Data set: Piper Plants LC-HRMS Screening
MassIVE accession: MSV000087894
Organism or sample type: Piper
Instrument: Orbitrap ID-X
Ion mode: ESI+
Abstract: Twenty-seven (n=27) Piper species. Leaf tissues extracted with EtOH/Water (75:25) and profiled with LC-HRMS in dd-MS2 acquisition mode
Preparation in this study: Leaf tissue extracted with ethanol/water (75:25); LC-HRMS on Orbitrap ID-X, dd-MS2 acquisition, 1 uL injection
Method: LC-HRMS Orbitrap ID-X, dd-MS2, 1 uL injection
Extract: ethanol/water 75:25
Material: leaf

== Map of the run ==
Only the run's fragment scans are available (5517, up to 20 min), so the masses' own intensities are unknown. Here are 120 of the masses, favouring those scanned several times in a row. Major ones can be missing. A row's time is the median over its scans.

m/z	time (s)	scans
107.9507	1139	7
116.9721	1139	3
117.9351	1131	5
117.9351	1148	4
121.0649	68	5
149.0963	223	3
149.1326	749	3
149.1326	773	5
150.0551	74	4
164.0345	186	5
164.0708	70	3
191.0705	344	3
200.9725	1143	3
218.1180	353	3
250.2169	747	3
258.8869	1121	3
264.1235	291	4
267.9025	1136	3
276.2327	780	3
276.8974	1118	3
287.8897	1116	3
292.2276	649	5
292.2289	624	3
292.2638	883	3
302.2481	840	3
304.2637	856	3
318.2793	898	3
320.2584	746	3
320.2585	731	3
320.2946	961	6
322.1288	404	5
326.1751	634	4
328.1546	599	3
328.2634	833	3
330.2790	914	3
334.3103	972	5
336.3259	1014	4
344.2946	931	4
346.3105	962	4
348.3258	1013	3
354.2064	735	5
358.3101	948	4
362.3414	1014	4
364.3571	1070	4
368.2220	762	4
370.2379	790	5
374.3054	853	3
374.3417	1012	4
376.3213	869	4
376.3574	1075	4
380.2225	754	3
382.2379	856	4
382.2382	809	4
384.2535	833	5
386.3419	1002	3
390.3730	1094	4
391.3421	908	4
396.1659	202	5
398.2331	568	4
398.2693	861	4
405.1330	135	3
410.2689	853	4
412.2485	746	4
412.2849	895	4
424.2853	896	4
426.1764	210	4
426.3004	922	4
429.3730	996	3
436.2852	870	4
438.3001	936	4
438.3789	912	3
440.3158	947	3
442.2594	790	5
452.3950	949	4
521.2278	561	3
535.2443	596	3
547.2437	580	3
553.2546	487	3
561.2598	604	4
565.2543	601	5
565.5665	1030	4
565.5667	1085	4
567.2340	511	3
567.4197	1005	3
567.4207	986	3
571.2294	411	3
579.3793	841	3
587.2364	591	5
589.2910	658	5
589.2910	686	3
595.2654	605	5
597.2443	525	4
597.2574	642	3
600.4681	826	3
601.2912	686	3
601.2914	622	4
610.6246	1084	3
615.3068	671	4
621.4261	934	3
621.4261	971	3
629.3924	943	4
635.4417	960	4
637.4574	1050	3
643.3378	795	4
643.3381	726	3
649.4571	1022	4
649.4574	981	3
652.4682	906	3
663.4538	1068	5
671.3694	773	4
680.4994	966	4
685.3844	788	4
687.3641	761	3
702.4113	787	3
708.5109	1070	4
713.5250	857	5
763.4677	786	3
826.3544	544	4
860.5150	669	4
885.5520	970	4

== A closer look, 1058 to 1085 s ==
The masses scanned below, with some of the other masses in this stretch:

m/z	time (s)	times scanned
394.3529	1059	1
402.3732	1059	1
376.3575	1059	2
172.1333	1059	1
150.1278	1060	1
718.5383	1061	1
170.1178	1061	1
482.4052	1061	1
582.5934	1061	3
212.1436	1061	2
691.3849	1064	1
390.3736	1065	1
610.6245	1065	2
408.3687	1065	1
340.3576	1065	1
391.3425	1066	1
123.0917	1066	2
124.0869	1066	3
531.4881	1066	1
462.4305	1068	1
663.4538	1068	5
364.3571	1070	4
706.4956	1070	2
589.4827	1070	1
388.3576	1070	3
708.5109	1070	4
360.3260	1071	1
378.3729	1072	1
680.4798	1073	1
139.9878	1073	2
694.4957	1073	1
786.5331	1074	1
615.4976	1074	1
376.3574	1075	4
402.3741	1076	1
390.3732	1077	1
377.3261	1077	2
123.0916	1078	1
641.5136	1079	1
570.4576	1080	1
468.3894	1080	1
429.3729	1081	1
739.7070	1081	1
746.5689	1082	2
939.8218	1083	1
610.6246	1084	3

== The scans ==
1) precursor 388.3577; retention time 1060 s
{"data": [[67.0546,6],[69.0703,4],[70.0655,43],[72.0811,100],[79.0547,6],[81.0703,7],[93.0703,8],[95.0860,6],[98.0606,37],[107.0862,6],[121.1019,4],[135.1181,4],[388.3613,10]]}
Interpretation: Tentatively the lipid FA 22:3 amide of pyrrolidine (C26H45NO, [M+H]+). (p = 0.61).
Peaks: 67.0546: C5H7+; 69.0703: C5H9+; 70.0655: C4H8N+; 72.0811: C4H10N+; 79.0547: C6H7+; 81.0703: C6H9+; 93.0703: C7H9+; 95.0860: C7H11+; 98.0606: C5H8NO+; 107.0862: C8H11+; 121.1019: C9H13+; 388.3613: C26H46NO+ (precursor)

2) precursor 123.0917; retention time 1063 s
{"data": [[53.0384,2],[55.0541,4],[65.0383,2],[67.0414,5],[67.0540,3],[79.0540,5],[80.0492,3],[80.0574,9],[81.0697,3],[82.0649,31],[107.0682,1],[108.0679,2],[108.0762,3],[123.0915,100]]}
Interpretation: Ranked ion formulas (unconfirmed): C7H11N2+ 0.76. Top candidate: [M+H]+ of C7H10N2. If C7H11N2+: fragments: 82.0649 C5H8N+, 81.0697 C6H9+, 80.0492 C5H6N+, 79.0540 C6H7+, 67.0540 C5H7+, 65.0383 C5H5+, 55.0541 C4H7+, 53.0384 C4H5+. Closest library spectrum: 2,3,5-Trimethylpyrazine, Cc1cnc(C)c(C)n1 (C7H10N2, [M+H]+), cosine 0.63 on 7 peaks; too weak to name it.

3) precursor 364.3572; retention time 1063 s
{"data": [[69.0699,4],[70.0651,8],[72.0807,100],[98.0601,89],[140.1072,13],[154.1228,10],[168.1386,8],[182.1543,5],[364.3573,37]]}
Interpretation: Tentatively the lipid FA 20:1 amide of pyrrolidine (C24H45NO, [M+H]+). (p = 0.56).
Peaks: 69.0699: C5H9+; 70.0651: C4H8N+; 72.0807: C4H10N+; 98.0601: C5H8NO+; 140.1072: C8H14NO+; 154.1228: C9H16NO+; 168.1386: C10H18NO+; 182.1543: C11H20NO+; 364.3573: C24H46NO+ (precursor)

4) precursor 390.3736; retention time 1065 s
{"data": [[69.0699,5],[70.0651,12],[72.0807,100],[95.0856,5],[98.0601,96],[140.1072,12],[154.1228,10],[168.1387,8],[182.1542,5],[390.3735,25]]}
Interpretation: Ion C26H48NO+, likely [M+H]+ of C26H47NO; structure open. (p = 0.96).
Peaks: 69.0699: C5H9+; 70.0651: C4H8N+; 72.0807: C4H10N+; 95.0856: C7H11+; 98.0601: C5H8NO+; 140.1072: C8H14NO+; 154.1228: C9H16NO+; 168.1387: C10H18NO+; 182.1542: C11H20NO+; 390.3735: C26H48NO+ (precursor)

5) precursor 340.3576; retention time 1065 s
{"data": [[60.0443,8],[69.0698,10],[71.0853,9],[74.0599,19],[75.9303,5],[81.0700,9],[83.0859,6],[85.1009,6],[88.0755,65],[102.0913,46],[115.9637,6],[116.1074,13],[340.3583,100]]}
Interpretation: [M+H]+ of C22H45NO; a weak lead is Docosanamide, CCCCCCCCCCCCCCCCCCCCCC(N)=O or something close to it. (p = 0.66). Likely class: Fatty Acyls.
Peaks: 60.0443: C2H6NO+; 69.0698: C5H9+; 71.0853: C5H11+; 74.0599: C3H8NO+; 81.0700: C6H9+; 83.0859: C6H11+; 85.1009: C6H13+; 88.0755: C4H10NO+; 102.0913: C5H12NO+; 116.1074: C6H14NO+; 340.3583: C22H46NO+ (precursor)

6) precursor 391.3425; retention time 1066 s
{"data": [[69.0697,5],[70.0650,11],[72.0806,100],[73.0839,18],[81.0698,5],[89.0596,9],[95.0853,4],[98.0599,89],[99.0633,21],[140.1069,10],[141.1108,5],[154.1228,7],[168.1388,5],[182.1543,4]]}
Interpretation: Small ions: 168.1388 C10H18NO+, 154.1228 C9H16NO+, 140.1069 C8H14NO+, 98.0599 C5H8NO+, 89.0596 C4H9O2+, 81.0698 C6H9+, 72.0806 C4H10N+, 70.0650 C4H8N+, 69.0697 C5H9+. No confident formula. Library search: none.

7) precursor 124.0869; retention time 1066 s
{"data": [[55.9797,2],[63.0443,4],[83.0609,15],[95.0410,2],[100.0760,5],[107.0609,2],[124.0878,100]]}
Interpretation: Losses from the precursor: NH3 to 107.0609. Ranked ion formulas (unconfirmed): C6H10N3+ 0.74. If C6H10N3+: fragment formulas: 107.0609 C6H7N2+, 83.0609 C4H7N2+. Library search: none.

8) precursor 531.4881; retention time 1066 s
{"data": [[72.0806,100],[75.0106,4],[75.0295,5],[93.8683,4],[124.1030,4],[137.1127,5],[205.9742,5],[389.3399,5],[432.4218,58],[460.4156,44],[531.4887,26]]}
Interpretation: Ion formula probably C34H63N2O2+. (p = 0.58).
Peaks: 72.0806: C4H10N+; 389.3399: C26H45O2+; 460.4156: C30H54NO2+ (C4H9N lost); 531.4887: C34H63N2O2+ (precursor)

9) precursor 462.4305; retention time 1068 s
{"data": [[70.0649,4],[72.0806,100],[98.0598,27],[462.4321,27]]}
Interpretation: Tentatively the lipid FA 26:2;O amide of pyrrolidine (C30H55NO2, [M+H]+). (p = 0.71).
Peaks: 70.0649: C4H8N+; 72.0806: C4H10N+; 98.0598: C5H8NO+; 462.4321: C30H56NO2+ (precursor)

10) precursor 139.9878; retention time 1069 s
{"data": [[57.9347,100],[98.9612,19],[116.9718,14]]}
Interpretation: Likely inorganic or metal-containing ion. (p = 0.80)

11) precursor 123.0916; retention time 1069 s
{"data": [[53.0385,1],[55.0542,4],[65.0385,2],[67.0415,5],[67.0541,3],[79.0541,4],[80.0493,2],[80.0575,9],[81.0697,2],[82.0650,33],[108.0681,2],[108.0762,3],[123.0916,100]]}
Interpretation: Ranked ion formulas (unconfirmed): C7H11N2+ 0.78. Top candidate: [M+H]+ of C7H10N2. If C7H11N2+: assigned ions: 82.0650 C5H8N+, 81.0697 C6H9+, 80.0493 C5H6N+, 79.0541 C6H7+, 67.0541 C5H7+, 65.0385 C5H5+, 55.0542 C4H7+, 53.0385 C4H5+. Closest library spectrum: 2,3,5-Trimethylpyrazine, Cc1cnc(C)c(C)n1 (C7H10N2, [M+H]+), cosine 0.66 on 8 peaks; too weak to name it.

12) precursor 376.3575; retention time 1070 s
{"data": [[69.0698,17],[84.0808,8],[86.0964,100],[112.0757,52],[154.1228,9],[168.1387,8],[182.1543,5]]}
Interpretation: Tentatively the lipid FA 20:2 amide of piperidine (C25H45NO, [M+H]+). (p = 0.62).
Peaks: 69.0698: C5H9+; 84.0808: C5H10N+; 86.0964: C5H12N+; 112.0757: C6H10NO+; 154.1228: C9H16NO+; 168.1387: C10H18NO+; 182.1543: C11H20NO+

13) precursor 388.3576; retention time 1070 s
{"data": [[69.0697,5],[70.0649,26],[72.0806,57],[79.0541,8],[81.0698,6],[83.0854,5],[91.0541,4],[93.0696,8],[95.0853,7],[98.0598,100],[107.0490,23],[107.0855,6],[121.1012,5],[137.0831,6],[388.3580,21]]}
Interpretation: Tentatively the lipid FA 22:3 amide of pyrrolidine (C26H45NO, [M+H]+). (p = 0.61).
Peaks: 69.0697: C5H9+; 70.0649: C4H8N+; 72.0806: C4H10N+; 79.0541: C6H7+; 81.0698: C6H9+; 83.0854: C6H11+; 91.0541: C7H7+; 93.0696: C7H9+; 95.0853: C7H11+; 98.0598: C5H8NO+; 107.0490: C7H7O+; 107.0855: C8H11+; 121.1012: C9H13+; 388.3580: C26H46NO+ (precursor)

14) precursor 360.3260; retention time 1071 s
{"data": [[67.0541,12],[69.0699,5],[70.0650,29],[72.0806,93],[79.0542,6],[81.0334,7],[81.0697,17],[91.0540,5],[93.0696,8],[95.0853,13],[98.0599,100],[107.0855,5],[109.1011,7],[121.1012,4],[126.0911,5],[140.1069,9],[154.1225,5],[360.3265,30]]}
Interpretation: Tentatively the lipid FA 20:3 amide of pyrrolidine (C24H41NO, [M+H]+). (p = 0.73).
Peaks: 67.0541: C5H7+; 69.0699: C5H9+; 70.0650: C4H8N+; 72.0806: C4H10N+; 79.0542: C6H7+; 81.0334: C5H5O+; 81.0697: C6H9+; 91.0540: C7H7+; 93.0696: C7H9+; 95.0853: C7H11+; 98.0599: C5H8NO+; 107.0855: C8H11+; 109.1011: C8H13+; 121.1012: C9H13+; 126.0911: C7H12NO+; 140.1069: C8H14NO+; 154.1225: C9H16NO+; 360.3265: C24H42NO+ (precursor)

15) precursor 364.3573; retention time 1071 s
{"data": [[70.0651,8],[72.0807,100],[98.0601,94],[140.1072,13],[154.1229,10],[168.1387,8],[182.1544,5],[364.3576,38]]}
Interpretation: Tentatively the lipid FA 20:1 amide of pyrrolidine (C24H45NO, [M+H]+). (p = 0.56).
Peaks: 70.0651: C4H8N+; 72.0807: C4H10N+; 98.0601: C5H8NO+; 140.1072: C8H14NO+; 154.1229: C9H16NO+; 168.1387: C10H18NO+; 182.1544: C11H20NO+; 364.3576: C24H46NO+ (precursor)

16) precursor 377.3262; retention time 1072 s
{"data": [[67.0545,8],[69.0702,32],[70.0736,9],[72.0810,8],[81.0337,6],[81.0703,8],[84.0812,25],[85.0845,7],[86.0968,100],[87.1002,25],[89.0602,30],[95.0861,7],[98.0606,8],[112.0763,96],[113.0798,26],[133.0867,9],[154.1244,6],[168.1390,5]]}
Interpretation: Small ions: 98.0606 C5H8NO+, 95.0861 C7H11+, 89.0602 C4H9O2+, 86.0968 C5H12N+, 84.0812 C5H10N+, 81.0703 C6H9+, 81.0337 C5H5O+, 72.0810 C4H10N+, 69.0702 C5H9+, 67.0545 C5H7+. Commonly read as 89.0602 (polyethylene glycol unit), 86.0968 (leucine or isoleucine immonium), 84.0812 (lysine or pipecolate immonium), though other structures fit. No confident formula. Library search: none.

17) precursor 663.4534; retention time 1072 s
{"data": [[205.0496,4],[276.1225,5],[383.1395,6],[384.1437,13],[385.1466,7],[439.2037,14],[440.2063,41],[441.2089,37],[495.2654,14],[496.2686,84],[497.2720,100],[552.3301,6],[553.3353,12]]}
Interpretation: Ion formula probably C42H64O4P+. Some main peaks are unassigned, so the spectrum may be mixed.

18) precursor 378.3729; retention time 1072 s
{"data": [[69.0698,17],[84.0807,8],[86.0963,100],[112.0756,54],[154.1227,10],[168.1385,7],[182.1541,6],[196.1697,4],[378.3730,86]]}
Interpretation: Ion C25H48NO+, likely [M+H]+ of C25H47NO; structure open. (p = 0.99). Likely class: Piperidines.
Peaks: 69.0698: C5H9+; 84.0807: C5H10N+; 86.0963: C5H12N+; 112.0756: C6H10NO+; 154.1227: C9H16NO+; 168.1385: C10H18NO+; 182.1541: C11H20NO+; 196.1697: C12H22NO+; 378.3730: C25H48NO+ (precursor)

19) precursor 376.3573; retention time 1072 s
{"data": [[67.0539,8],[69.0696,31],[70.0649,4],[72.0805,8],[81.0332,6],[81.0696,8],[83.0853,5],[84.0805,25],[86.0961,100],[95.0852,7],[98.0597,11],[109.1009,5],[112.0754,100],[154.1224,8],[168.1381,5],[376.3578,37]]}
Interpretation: Tentatively the lipid FA 20:2 amide of piperidine (C25H45NO, [M+H]+). (p = 0.62).
Peaks: 67.0539: C5H7+; 69.0696: C5H9+; 70.0649: C4H8N+; 72.0805: C4H10N+; 81.0332: C5H5O+; 81.0696: C6H9+; 83.0853: C6H11+; 84.0805: C5H10N+; 86.0961: C5H12N+; 95.0852: C7H11+; 98.0597: C5H8NO+; 109.1009: C8H13+; 112.0754: C6H10NO+; 154.1224: C9H16NO+; 168.1381: C10H18NO+; 376.3578: C25H46NO+ (precursor)

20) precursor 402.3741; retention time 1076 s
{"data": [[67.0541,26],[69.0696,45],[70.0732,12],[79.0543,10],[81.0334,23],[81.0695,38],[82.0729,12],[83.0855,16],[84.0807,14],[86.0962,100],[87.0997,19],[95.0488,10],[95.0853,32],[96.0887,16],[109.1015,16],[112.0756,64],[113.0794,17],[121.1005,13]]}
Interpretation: Tentatively the lipid FA 22:3 amide of piperidine (C27H47NO, [M+H]+). (p = 0.56).
Peaks: 67.0541: C5H7+; 69.0696: C5H9+; 79.0543: C6H7+; 81.0334: C5H5O+; 81.0695: C6H9+; 83.0855: C6H11+; 84.0807: C5H10N+; 86.0962: C5H12N+; 95.0488: C6H7O+; 95.0853: C7H11+; 109.1015: C8H13+; 112.0756: C6H10NO+; 121.1005: C9H13+

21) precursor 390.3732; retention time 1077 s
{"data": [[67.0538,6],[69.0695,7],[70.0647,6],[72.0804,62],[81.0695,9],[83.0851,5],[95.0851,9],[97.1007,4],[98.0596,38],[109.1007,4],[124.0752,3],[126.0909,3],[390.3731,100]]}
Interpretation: Ion C26H48NO+, likely [M+H]+ of C26H47NO; structure open. (p = 0.97). Likely class: Pyrrolidines.
Peaks: 67.0538: C5H7+; 69.0695: C5H9+; 70.0647: C4H8N+; 72.0804: C4H10N+; 81.0695: C6H9+; 83.0851: C6H11+; 95.0851: C7H11+; 97.1007: C7H13+; 98.0596: C5H8NO+; 109.1007: C8H13+; 124.0752: C7H10NO+; 126.0909: C7H12NO+; 390.3731: C26H48NO+ (precursor)

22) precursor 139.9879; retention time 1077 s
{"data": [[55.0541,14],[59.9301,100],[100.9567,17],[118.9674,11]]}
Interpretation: Likely inorganic or metal-containing ion. A better scan would help confirm this. (p = 0.73)

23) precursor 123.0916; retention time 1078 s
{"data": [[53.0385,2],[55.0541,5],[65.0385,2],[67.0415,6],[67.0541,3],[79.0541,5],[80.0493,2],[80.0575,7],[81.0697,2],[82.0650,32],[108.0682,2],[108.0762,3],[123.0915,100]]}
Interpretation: Ranked ion formulas (unconfirmed): C7H11N2+ 0.88. Top candidate: [M+H]+ of C7H10N2. If C7H11N2+: fragment formulas: 82.0650 C5H8N+, 81.0697 C6H9+, 80.0493 C5H6N+, 79.0541 C6H7+, 67.0541 C5H7+, 65.0385 C5H5+, 55.0541 C4H7+, 53.0385 C4H5+. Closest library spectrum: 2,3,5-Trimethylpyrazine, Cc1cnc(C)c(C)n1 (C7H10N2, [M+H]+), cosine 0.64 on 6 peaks; too weak to name it.

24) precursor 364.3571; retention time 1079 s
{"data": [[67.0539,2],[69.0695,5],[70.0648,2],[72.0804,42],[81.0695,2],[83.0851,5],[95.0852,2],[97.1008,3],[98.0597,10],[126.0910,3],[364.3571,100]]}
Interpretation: Tentatively the lipid FA 20:1 amide of pyrrolidine (C24H45NO, [M+H]+). (p = 0.54).
Peaks: 67.0539: C5H7+; 69.0695: C5H9+; 70.0648: C4H8N+; 72.0804: C4H10N+; 81.0695: C6H9+; 83.0851: C6H11+; 95.0852: C7H11+; 97.1008: C7H13+; 98.0597: C5H8NO+; 126.0910: C7H12NO+; 364.3571: C24H46NO+ (precursor)

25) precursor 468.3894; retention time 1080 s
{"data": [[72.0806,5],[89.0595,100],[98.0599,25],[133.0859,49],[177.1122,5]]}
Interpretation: Ion formula probably C24H54NO7+. (p = 0.77) Likely class: Organooxygen compounds.

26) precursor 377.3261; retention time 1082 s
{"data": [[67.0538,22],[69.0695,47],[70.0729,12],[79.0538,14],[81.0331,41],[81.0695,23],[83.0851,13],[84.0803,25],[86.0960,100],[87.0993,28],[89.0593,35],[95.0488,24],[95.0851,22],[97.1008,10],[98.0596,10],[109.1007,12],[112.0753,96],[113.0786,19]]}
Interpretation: Small ions: 112.0753 C6H10NO+, 109.1007 C8H13+, 97.1008 C7H13+, 95.0851 C7H11+, 95.0488 C6H7O+, 89.0593 C4H9O2+, 86.0960 C5H12N+, 84.0803 C5H10N+, 83.0851 C6H11+, 81.0695 C6H9+, 81.0331 C5H5O+, 79.0538 C6H7+, 69.0695 C5H9+, 67.0538 C5H7+. Commonly read as 89.0593 (polyethylene glycol unit), 86.0960 (leucine or isoleucine immonium), 84.0803 (lysine or pipecolate immonium), though other structures fit. No confident formula. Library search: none.

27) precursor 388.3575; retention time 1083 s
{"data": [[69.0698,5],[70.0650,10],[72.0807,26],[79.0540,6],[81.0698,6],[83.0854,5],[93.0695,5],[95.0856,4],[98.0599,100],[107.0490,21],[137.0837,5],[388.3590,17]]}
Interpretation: Tentatively the lipid FA 22:3 amide of pyrrolidine (C26H45NO, [M+H]+). (p = 0.60).
Peaks: 69.0698: C5H9+; 70.0650: C4H8N+; 72.0807: C4H10N+; 79.0540: C6H7+; 81.0698: C6H9+; 83.0854: C6H11+; 93.0695: C7H9+; 95.0856: C7H11+; 98.0599: C5H8NO+; 107.0490: C7H7O+; 388.3590: C26H46NO+ (precursor)

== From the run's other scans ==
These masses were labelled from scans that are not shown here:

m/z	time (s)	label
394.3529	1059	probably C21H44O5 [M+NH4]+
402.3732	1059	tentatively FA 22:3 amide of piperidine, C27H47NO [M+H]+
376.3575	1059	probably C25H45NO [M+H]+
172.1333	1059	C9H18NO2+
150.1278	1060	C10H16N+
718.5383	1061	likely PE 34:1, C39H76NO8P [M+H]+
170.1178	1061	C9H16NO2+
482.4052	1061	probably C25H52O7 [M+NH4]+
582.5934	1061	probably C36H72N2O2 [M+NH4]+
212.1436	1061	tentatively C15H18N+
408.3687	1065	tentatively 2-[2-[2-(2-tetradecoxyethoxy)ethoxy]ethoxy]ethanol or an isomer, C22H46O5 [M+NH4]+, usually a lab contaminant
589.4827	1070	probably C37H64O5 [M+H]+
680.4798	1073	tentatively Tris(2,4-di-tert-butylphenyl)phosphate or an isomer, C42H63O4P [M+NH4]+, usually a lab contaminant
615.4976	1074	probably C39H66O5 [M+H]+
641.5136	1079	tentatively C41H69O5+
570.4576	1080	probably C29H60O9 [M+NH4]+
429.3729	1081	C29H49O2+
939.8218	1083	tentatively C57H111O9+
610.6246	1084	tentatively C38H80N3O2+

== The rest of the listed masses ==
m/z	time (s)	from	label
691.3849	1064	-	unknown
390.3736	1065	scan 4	probably C26H47NO [M+H]+
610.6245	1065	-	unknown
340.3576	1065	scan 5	tentatively Docosanamide or an isomer, C22H45NO [M+H]+, usually a lab contaminant
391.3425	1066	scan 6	unknown
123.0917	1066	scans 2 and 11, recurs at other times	unknown (perhaps background, or a peak's tail)
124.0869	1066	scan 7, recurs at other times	unknown (perhaps background, or a peak's tail)
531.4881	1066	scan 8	tentatively C34H63N2O2+
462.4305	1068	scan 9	tentatively FA 26:2;O amide of pyrrolidine, C30H55NO2 [M+H]+
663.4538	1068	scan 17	tentatively C42H64O4P+ (the spectrum may be mixed)
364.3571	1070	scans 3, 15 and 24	tentatively FA 20:1 amide of pyrrolidine, C24H45NO [M+H]+
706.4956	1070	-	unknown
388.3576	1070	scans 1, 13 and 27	tentatively FA 22:3 amide of pyrrolidine, C26H45NO [M+H]+
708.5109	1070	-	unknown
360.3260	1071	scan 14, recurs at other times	tentatively FA 20:3 amide of pyrrolidine, C24H41NO [M+H]+ (perhaps background, or a peak's tail)
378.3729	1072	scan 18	probably C25H47NO [M+H]+
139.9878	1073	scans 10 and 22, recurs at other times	probably an inorganic or metal-containing ion (perhaps background, or a peak's tail)
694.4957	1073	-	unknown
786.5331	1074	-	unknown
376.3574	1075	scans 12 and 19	tentatively FA 20:2 amide of piperidine, C25H45NO [M+H]+
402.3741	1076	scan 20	tentatively FA 22:3 amide of piperidine, C27H47NO [M+H]+
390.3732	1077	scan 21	probably C26H47NO [M+H]+
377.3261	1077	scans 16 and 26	unknown
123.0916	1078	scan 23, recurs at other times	unknown (perhaps background, or a peak's tail)
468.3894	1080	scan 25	tentatively C24H54NO7+
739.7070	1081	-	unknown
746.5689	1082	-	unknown